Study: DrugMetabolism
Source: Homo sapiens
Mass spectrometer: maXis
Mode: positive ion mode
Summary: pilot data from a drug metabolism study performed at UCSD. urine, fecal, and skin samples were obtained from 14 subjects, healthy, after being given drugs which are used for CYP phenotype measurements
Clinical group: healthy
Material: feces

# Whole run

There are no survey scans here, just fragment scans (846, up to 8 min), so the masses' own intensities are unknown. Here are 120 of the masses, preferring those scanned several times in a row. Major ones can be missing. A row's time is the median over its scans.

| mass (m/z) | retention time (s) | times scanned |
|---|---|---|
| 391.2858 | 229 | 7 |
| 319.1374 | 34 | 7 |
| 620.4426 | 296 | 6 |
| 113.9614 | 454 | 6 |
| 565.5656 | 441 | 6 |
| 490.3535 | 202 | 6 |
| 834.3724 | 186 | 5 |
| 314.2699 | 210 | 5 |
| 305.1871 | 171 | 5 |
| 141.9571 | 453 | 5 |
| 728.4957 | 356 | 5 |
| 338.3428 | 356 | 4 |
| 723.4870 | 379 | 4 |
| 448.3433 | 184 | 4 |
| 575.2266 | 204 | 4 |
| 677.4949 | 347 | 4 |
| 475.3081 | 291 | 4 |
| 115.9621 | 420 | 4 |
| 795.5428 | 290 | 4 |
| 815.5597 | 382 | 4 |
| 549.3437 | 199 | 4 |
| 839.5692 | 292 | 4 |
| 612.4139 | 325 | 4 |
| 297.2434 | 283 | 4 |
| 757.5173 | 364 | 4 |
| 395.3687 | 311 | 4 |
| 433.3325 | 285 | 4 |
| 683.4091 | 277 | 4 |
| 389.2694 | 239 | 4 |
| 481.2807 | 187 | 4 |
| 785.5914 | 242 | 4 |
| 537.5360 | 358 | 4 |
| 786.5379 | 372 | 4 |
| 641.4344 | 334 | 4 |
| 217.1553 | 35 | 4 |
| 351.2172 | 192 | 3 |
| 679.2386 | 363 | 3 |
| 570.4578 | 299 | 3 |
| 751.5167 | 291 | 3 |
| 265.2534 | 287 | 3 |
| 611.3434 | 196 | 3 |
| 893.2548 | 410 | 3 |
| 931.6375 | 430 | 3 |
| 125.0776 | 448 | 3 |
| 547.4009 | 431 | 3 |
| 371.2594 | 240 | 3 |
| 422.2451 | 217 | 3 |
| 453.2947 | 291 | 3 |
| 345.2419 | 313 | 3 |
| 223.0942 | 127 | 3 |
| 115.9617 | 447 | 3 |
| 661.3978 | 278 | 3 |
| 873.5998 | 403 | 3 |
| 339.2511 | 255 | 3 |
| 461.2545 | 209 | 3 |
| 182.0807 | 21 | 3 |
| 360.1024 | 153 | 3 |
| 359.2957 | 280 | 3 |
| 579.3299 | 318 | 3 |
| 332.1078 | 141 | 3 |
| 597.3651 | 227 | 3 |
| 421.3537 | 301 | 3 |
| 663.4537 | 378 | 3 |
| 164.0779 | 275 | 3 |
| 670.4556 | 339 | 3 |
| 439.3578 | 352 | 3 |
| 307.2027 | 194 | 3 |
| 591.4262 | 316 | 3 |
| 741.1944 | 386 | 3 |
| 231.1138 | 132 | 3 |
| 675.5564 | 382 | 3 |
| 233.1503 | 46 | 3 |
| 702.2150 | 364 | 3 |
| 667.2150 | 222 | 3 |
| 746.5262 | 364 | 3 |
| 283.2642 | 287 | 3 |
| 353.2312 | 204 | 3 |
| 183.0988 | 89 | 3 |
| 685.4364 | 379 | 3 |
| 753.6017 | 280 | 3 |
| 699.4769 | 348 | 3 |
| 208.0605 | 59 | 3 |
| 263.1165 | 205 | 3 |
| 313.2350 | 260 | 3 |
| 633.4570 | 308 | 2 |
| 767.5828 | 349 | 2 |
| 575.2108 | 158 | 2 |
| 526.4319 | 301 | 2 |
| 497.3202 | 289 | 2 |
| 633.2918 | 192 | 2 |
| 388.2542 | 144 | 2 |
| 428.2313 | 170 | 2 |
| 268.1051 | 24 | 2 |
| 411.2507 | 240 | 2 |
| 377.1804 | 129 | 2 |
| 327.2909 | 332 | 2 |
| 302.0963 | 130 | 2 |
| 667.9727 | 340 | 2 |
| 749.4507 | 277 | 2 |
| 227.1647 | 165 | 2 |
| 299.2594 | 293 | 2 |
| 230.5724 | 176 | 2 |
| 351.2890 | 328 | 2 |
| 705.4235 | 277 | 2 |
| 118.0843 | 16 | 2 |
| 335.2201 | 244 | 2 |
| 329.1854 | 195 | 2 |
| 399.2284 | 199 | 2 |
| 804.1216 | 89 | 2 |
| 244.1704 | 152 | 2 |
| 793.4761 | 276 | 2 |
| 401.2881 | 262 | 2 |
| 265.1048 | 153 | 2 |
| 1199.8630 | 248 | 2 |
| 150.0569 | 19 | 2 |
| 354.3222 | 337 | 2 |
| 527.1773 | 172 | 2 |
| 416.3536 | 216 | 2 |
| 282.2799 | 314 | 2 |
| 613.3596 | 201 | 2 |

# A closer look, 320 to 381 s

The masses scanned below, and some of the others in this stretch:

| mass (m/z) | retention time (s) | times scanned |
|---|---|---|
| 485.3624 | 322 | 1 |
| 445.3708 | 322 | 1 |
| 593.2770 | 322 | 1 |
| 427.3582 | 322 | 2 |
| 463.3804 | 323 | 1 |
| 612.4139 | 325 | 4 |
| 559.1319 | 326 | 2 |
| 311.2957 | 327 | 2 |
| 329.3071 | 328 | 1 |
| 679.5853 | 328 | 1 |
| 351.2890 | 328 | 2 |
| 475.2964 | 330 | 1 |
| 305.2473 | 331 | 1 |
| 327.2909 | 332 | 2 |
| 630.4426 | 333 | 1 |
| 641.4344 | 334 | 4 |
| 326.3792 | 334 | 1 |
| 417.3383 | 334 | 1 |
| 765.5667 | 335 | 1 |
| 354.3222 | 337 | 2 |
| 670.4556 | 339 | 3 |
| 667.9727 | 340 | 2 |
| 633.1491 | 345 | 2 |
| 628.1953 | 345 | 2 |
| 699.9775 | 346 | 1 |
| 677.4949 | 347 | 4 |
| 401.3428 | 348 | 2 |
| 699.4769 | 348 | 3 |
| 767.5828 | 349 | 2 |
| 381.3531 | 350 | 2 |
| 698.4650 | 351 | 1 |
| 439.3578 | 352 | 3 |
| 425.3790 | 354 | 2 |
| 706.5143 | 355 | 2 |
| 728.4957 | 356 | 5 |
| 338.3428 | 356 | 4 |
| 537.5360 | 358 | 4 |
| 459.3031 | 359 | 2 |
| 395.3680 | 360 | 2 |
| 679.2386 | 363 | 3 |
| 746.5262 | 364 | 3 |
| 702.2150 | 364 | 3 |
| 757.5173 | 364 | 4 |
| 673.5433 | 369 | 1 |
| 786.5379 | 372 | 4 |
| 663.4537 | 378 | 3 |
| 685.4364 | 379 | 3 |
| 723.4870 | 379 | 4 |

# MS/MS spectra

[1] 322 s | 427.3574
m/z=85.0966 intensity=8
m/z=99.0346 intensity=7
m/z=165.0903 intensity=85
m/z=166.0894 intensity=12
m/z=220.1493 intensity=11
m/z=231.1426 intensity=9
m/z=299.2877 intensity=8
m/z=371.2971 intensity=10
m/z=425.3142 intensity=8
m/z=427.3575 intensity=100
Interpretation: Ion formula probably C29H47O2+.
Candidates for C29H46O2 [M+H]+, with the chance of each: CC(C)=CCCC(C)=CCCC(C)CCCC1(C)CCc2c(C)c(O)c(C)c(C)c2O1, p=32%; Cc1c(C)c2c(c(C)c1O)CCC(C)(CCCC(C)CC=CC(C)C=CCC(C)C)O2, p=5%; other, p=63%
Peak formulas, by exact mass: 165.0903 C10H13O2+; 427.3575 C29H47O2+ (precursor)

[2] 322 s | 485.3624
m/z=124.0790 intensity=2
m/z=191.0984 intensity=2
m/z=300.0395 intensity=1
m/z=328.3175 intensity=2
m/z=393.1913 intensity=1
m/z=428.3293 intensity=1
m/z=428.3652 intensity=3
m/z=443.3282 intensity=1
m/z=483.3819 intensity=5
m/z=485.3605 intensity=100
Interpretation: Ion formula probably C29H50NaO4+. Another ion of the same compound would help confirm this.

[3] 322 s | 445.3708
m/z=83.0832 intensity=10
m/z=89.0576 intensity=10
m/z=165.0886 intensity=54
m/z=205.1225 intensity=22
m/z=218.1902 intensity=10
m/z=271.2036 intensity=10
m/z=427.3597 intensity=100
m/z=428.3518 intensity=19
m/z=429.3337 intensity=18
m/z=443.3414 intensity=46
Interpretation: Ion C29H49O3+, likely [M+H]+ of C29H48O3; structure open. A better scan would help confirm this.
Peak formulas, by exact mass: 165.0886 C10H13O2+; 205.1225 C13H17O2+; 271.2036 C19H27O+; 427.3597 C29H47O2+ (H2O lost); 429.3337 C28H45O3+ (CH4 lost)

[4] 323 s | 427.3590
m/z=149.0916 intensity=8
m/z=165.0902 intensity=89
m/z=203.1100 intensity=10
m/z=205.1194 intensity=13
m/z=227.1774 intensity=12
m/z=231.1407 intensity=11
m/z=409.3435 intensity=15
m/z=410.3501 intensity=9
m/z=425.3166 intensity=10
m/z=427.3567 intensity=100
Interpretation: Comes out with scan 3, and together they fit one molecule, C29H48O3, as [M+H]+ there and [M+H-H2O]+ here. The ion is then C29H47O2+.
Peak formulas, by exact mass: 165.0902 C10H13O2+; 205.1194 C13H17O2+; 227.1774 C17H23+; 409.3435 C29H45O+ (H2O lost); 427.3567 C29H47O2+ (precursor)

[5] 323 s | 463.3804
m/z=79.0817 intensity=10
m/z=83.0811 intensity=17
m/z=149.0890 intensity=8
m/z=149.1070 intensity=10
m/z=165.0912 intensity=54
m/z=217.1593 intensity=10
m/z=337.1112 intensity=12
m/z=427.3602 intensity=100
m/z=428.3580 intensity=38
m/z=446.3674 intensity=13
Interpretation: Ion formula probably C29H51O4+. A better scan would help confirm this.

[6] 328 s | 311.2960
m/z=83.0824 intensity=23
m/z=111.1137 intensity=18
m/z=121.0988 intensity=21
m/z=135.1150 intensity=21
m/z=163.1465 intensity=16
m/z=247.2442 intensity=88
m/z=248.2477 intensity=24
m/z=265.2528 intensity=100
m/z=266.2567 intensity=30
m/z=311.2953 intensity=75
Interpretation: Ion C20H39O2+, likely [M+H]+ of C20H38O2; structure open.

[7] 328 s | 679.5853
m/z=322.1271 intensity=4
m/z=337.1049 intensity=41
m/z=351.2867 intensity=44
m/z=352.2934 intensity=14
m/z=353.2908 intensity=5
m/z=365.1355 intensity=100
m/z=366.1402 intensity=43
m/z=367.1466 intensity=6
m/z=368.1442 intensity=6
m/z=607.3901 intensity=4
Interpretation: The ion is C40H80NaO6+.

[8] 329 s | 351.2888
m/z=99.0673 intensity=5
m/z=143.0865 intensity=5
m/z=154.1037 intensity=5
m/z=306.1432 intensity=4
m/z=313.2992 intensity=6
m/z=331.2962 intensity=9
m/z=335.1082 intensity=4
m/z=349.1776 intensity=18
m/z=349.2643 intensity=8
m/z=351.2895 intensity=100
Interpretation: The ion is C20H40NaO3+. Another ion of the same compound would help confirm this.

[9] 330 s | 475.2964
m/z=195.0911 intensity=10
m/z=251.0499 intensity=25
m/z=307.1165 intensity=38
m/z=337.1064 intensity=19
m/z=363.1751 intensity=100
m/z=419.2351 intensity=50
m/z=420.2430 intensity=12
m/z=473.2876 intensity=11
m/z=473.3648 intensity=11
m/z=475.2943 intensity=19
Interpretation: The ion is C28H44O4P+. A better scan would help confirm this.

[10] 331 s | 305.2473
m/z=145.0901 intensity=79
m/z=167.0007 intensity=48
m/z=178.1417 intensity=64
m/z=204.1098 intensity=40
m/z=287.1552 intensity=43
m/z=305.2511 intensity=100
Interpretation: Ion formula probably C18H34NaO2+. Another ion of the same compound would help confirm this.

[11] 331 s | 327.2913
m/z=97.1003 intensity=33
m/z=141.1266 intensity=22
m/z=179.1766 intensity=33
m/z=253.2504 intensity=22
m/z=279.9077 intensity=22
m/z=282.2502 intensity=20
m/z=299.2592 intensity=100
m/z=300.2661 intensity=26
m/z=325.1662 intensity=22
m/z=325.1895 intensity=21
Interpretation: The ion is C20H39O3+. A better scan would help confirm this.

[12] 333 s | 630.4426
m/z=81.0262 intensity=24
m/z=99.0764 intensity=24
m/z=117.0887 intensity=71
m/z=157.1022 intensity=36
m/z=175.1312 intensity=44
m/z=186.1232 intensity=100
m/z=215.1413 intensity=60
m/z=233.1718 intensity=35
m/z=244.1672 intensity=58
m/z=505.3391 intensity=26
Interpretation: Ion formula probably C36H60N3O6+. The call may need more than this one scan.
Peak formulas, by exact mass: 157.1022 C12H13+; 175.1312 C9H19O3+; 186.1232 C8H16N3O2+; 215.1413 C15H19O+; 244.1672 C16H22NO+

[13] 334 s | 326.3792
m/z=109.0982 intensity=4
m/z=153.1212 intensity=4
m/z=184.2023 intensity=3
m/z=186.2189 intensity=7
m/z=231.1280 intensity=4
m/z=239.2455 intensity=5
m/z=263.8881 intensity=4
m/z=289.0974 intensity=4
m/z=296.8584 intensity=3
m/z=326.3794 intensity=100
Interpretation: Tentatively Didecyl-dimethylammonium, CCCCCCCCCC[N+](C)(C)CCCCCCCCCC or a related isomer (C22H48N, [M]+).

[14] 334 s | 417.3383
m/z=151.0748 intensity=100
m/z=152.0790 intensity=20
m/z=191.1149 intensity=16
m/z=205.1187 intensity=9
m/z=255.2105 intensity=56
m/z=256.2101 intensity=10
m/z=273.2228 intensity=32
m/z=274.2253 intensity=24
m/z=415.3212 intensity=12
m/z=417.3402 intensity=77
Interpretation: Ranked ion formulas (unconfirmed): C27H45O3+ 0.41.

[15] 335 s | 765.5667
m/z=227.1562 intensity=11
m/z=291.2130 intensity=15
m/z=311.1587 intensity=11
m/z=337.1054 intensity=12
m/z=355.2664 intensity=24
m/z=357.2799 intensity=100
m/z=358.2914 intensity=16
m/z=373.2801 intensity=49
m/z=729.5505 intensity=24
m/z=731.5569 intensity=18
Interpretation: Ion formula probably C48H77O7+.

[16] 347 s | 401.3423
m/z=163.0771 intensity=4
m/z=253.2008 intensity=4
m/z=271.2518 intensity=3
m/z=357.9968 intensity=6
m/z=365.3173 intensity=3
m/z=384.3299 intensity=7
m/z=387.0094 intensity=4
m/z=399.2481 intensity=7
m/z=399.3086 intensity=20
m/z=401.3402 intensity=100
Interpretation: Ion formula probably C27H45O2+. A better scan would help confirm this.

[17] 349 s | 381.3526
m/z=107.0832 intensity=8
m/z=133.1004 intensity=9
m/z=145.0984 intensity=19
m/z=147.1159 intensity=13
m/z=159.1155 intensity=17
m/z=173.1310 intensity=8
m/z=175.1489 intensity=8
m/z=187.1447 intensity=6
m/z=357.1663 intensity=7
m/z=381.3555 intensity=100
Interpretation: Not annotated.

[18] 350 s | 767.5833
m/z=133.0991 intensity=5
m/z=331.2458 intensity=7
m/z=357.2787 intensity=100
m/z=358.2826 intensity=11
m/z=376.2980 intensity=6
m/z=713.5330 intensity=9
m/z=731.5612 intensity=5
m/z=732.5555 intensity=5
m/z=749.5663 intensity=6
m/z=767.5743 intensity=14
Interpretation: Ion C48H79O7+, likely [M+H]+ of C48H78O7; structure open. Class: Steroids and steroid derivatives.
Candidates for C48H78O7 [M+H]+, with the chance of each: CC(CCC(=O)OC1CCC2(C)C(C1)CC(O)C1C2CCC2(C)C(C(C)CCC(=O)O)CCC12)C1CCC2C3C(O)CC4CC(O)CCC4(C)C3CCC12C, p=22%; CC(CCC(=O)OC1CCC2(C)C(CCC3C2CC(O)C2(C)C(C(C)CCC(=O)O)CCC32)C1)C1CCC2C3CCC4CC(O)CCC4(C)C3CC(O)C12C, p=7%; CC(CCC(=O)OC1CCC2(C)C(C1)CC(O)C1C2CC(O)C2(C)C(C(C)CCC(=O)O)CCC12)C1CCC2C3CCC4CC(O)CCC4(C)C3CCC12C, p=6%; CC(CCC(=O)OC1CCC2(C)C(CCC3C2CC(O)C2(C)C(C(C)CCC(=O)O)CCC32)C1)C1CCC2C3C(O)CC4CC(O)CCC4(C)C3CCC12C, p=3%; other, p=62%
Peak formulas, by exact mass: 133.0991 C10H13+; 331.2458 C18H35O5+; 357.2787 C24H37O2+; 713.5330 C44H73O7+ (C4H6 lost); 731.5612 C48H75O5+ (2 H2O lost); 749.5663 C48H77O6+ (H2O lost); 767.5743 C48H79O7+ (precursor)

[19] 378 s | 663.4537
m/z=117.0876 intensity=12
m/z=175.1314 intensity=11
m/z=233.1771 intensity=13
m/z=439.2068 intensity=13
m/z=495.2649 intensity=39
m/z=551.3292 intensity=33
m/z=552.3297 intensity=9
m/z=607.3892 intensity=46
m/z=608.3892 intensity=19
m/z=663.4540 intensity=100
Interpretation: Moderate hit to Tris(2,4-di-tert-butylphenyl)phosphate, CC(C)(C)c1ccc(OP(=O)(Oc2ccc(C(C)(C)C)cc2C(C)(C)C)Oc2ccc(C(C)(C)C)cc2C(C)(C)C)c(C(C)(C)C)c1; C42H63O4P as [M+H]+. The formula is firmer than the structure. (Organic phosphoric acids and derivatives).
Peak formulas, by exact mass: 495.2649 C30H40O4P+; 551.3292 C34H48O4P+; 607.3892 C38H56O4P+ (C4H8 lost); 663.4540 C42H64O4P+ (precursor)

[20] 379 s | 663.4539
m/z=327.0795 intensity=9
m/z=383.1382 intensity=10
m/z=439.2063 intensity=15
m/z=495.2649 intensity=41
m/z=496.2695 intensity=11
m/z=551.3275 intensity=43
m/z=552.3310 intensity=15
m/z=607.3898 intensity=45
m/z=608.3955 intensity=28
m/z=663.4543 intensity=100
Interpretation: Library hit: Tris(2,4-di-tert-butylphenyl)phosphate; C42H63O4P; [M+H]+; CC(C)(C)c1ccc(OP(=O)(Oc2ccc(C(C)(C)C)cc2C(C)(C)C)Oc2ccc(C(C)(C)C)cc2C(C)(C)C)c(C(C)(C)C)c1.
Peak formulas, by exact mass: 383.1382 C22H24O4P+; 495.2649 C30H40O4P+; 551.3275 C34H48O4P+; 607.3898 C38H56O4P+ (C4H8 lost); 663.4543 C42H64O4P+ (precursor)

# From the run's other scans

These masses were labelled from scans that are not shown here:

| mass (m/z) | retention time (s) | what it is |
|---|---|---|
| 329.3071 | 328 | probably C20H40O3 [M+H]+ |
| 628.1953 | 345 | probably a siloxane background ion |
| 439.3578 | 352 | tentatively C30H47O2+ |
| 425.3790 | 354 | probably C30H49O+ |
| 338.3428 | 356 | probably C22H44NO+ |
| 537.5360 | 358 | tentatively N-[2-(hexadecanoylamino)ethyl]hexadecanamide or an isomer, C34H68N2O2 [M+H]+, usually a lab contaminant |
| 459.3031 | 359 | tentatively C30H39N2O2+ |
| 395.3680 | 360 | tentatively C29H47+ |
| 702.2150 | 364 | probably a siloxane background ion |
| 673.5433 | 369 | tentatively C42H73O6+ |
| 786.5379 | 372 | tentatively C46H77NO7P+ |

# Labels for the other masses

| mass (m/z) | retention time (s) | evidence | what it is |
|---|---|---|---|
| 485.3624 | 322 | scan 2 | tentatively C29H50NaO4+ |
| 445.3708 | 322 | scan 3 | probably C29H48O3 [M+H]+ |
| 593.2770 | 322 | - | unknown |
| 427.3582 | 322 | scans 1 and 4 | probably C29H46O2 [M+H]+ |
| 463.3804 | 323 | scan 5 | tentatively C29H51O4+ |
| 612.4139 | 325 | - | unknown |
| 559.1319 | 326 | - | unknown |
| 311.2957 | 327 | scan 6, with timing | probably [M+H-H2O]+ of the molecule that gives 329.3071 (C20H40O3) |
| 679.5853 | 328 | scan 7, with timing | probably [2M+Na]+ of the molecule that gives 329.3071 (C20H40O3) |
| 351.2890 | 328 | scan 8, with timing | probably [M+Na]+ of the molecule that gives 329.3071 (C20H40O3) |
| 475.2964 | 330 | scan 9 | probably C28H44O4P+ |
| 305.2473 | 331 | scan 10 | tentatively C18H34NaO2+ |
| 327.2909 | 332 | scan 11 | probably C20H39O3+ |
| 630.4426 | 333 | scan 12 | tentatively C36H60N3O6+ |
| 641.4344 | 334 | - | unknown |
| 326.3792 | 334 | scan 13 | tentatively Didecyl-dimethylammonium or an isomer, C22H48N [M]+, usually a lab contaminant |
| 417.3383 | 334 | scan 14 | unknown |
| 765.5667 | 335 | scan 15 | tentatively C48H77O7+ |
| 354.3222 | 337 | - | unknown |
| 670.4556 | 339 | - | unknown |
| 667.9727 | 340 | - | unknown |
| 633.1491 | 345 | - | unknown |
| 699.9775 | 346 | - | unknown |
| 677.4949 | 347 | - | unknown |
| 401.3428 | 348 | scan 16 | tentatively C27H45O2+ |
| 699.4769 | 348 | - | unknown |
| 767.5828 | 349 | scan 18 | probably C48H78O7 [M+H]+ |
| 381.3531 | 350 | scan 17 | unknown |
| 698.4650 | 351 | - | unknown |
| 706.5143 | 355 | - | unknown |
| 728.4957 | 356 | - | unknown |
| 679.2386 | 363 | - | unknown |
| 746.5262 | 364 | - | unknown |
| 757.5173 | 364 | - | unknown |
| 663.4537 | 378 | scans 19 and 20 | putatively Tris(2,4-di-tert-butylphenyl)phosphate, C42H63O4P [M+H]+, usually a lab contaminant |
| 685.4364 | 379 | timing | probably [M+Na]+ of the molecule that gives 663.4537 (putatively Tris(2,4-di-tert-butylphenyl)phosphate), usually a lab contaminant |
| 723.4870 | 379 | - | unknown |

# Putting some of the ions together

- At 328 s, 4 masses probably come from one molecule, C20H40O3: 329.3071 [M+H]+, 351.2890 [M+Na]+, 311.2957 [M+H-H2O]+ and 679.5853 [2M+Na]+.
- At 378 s, 2 masses probably come from one molecule, putatively Tris(2,4-di-tert-butylphenyl)phosphate (C42H63O4P), usually a lab contaminant: 663.4537 [M+H]+ and 685.4364 [M+Na]+.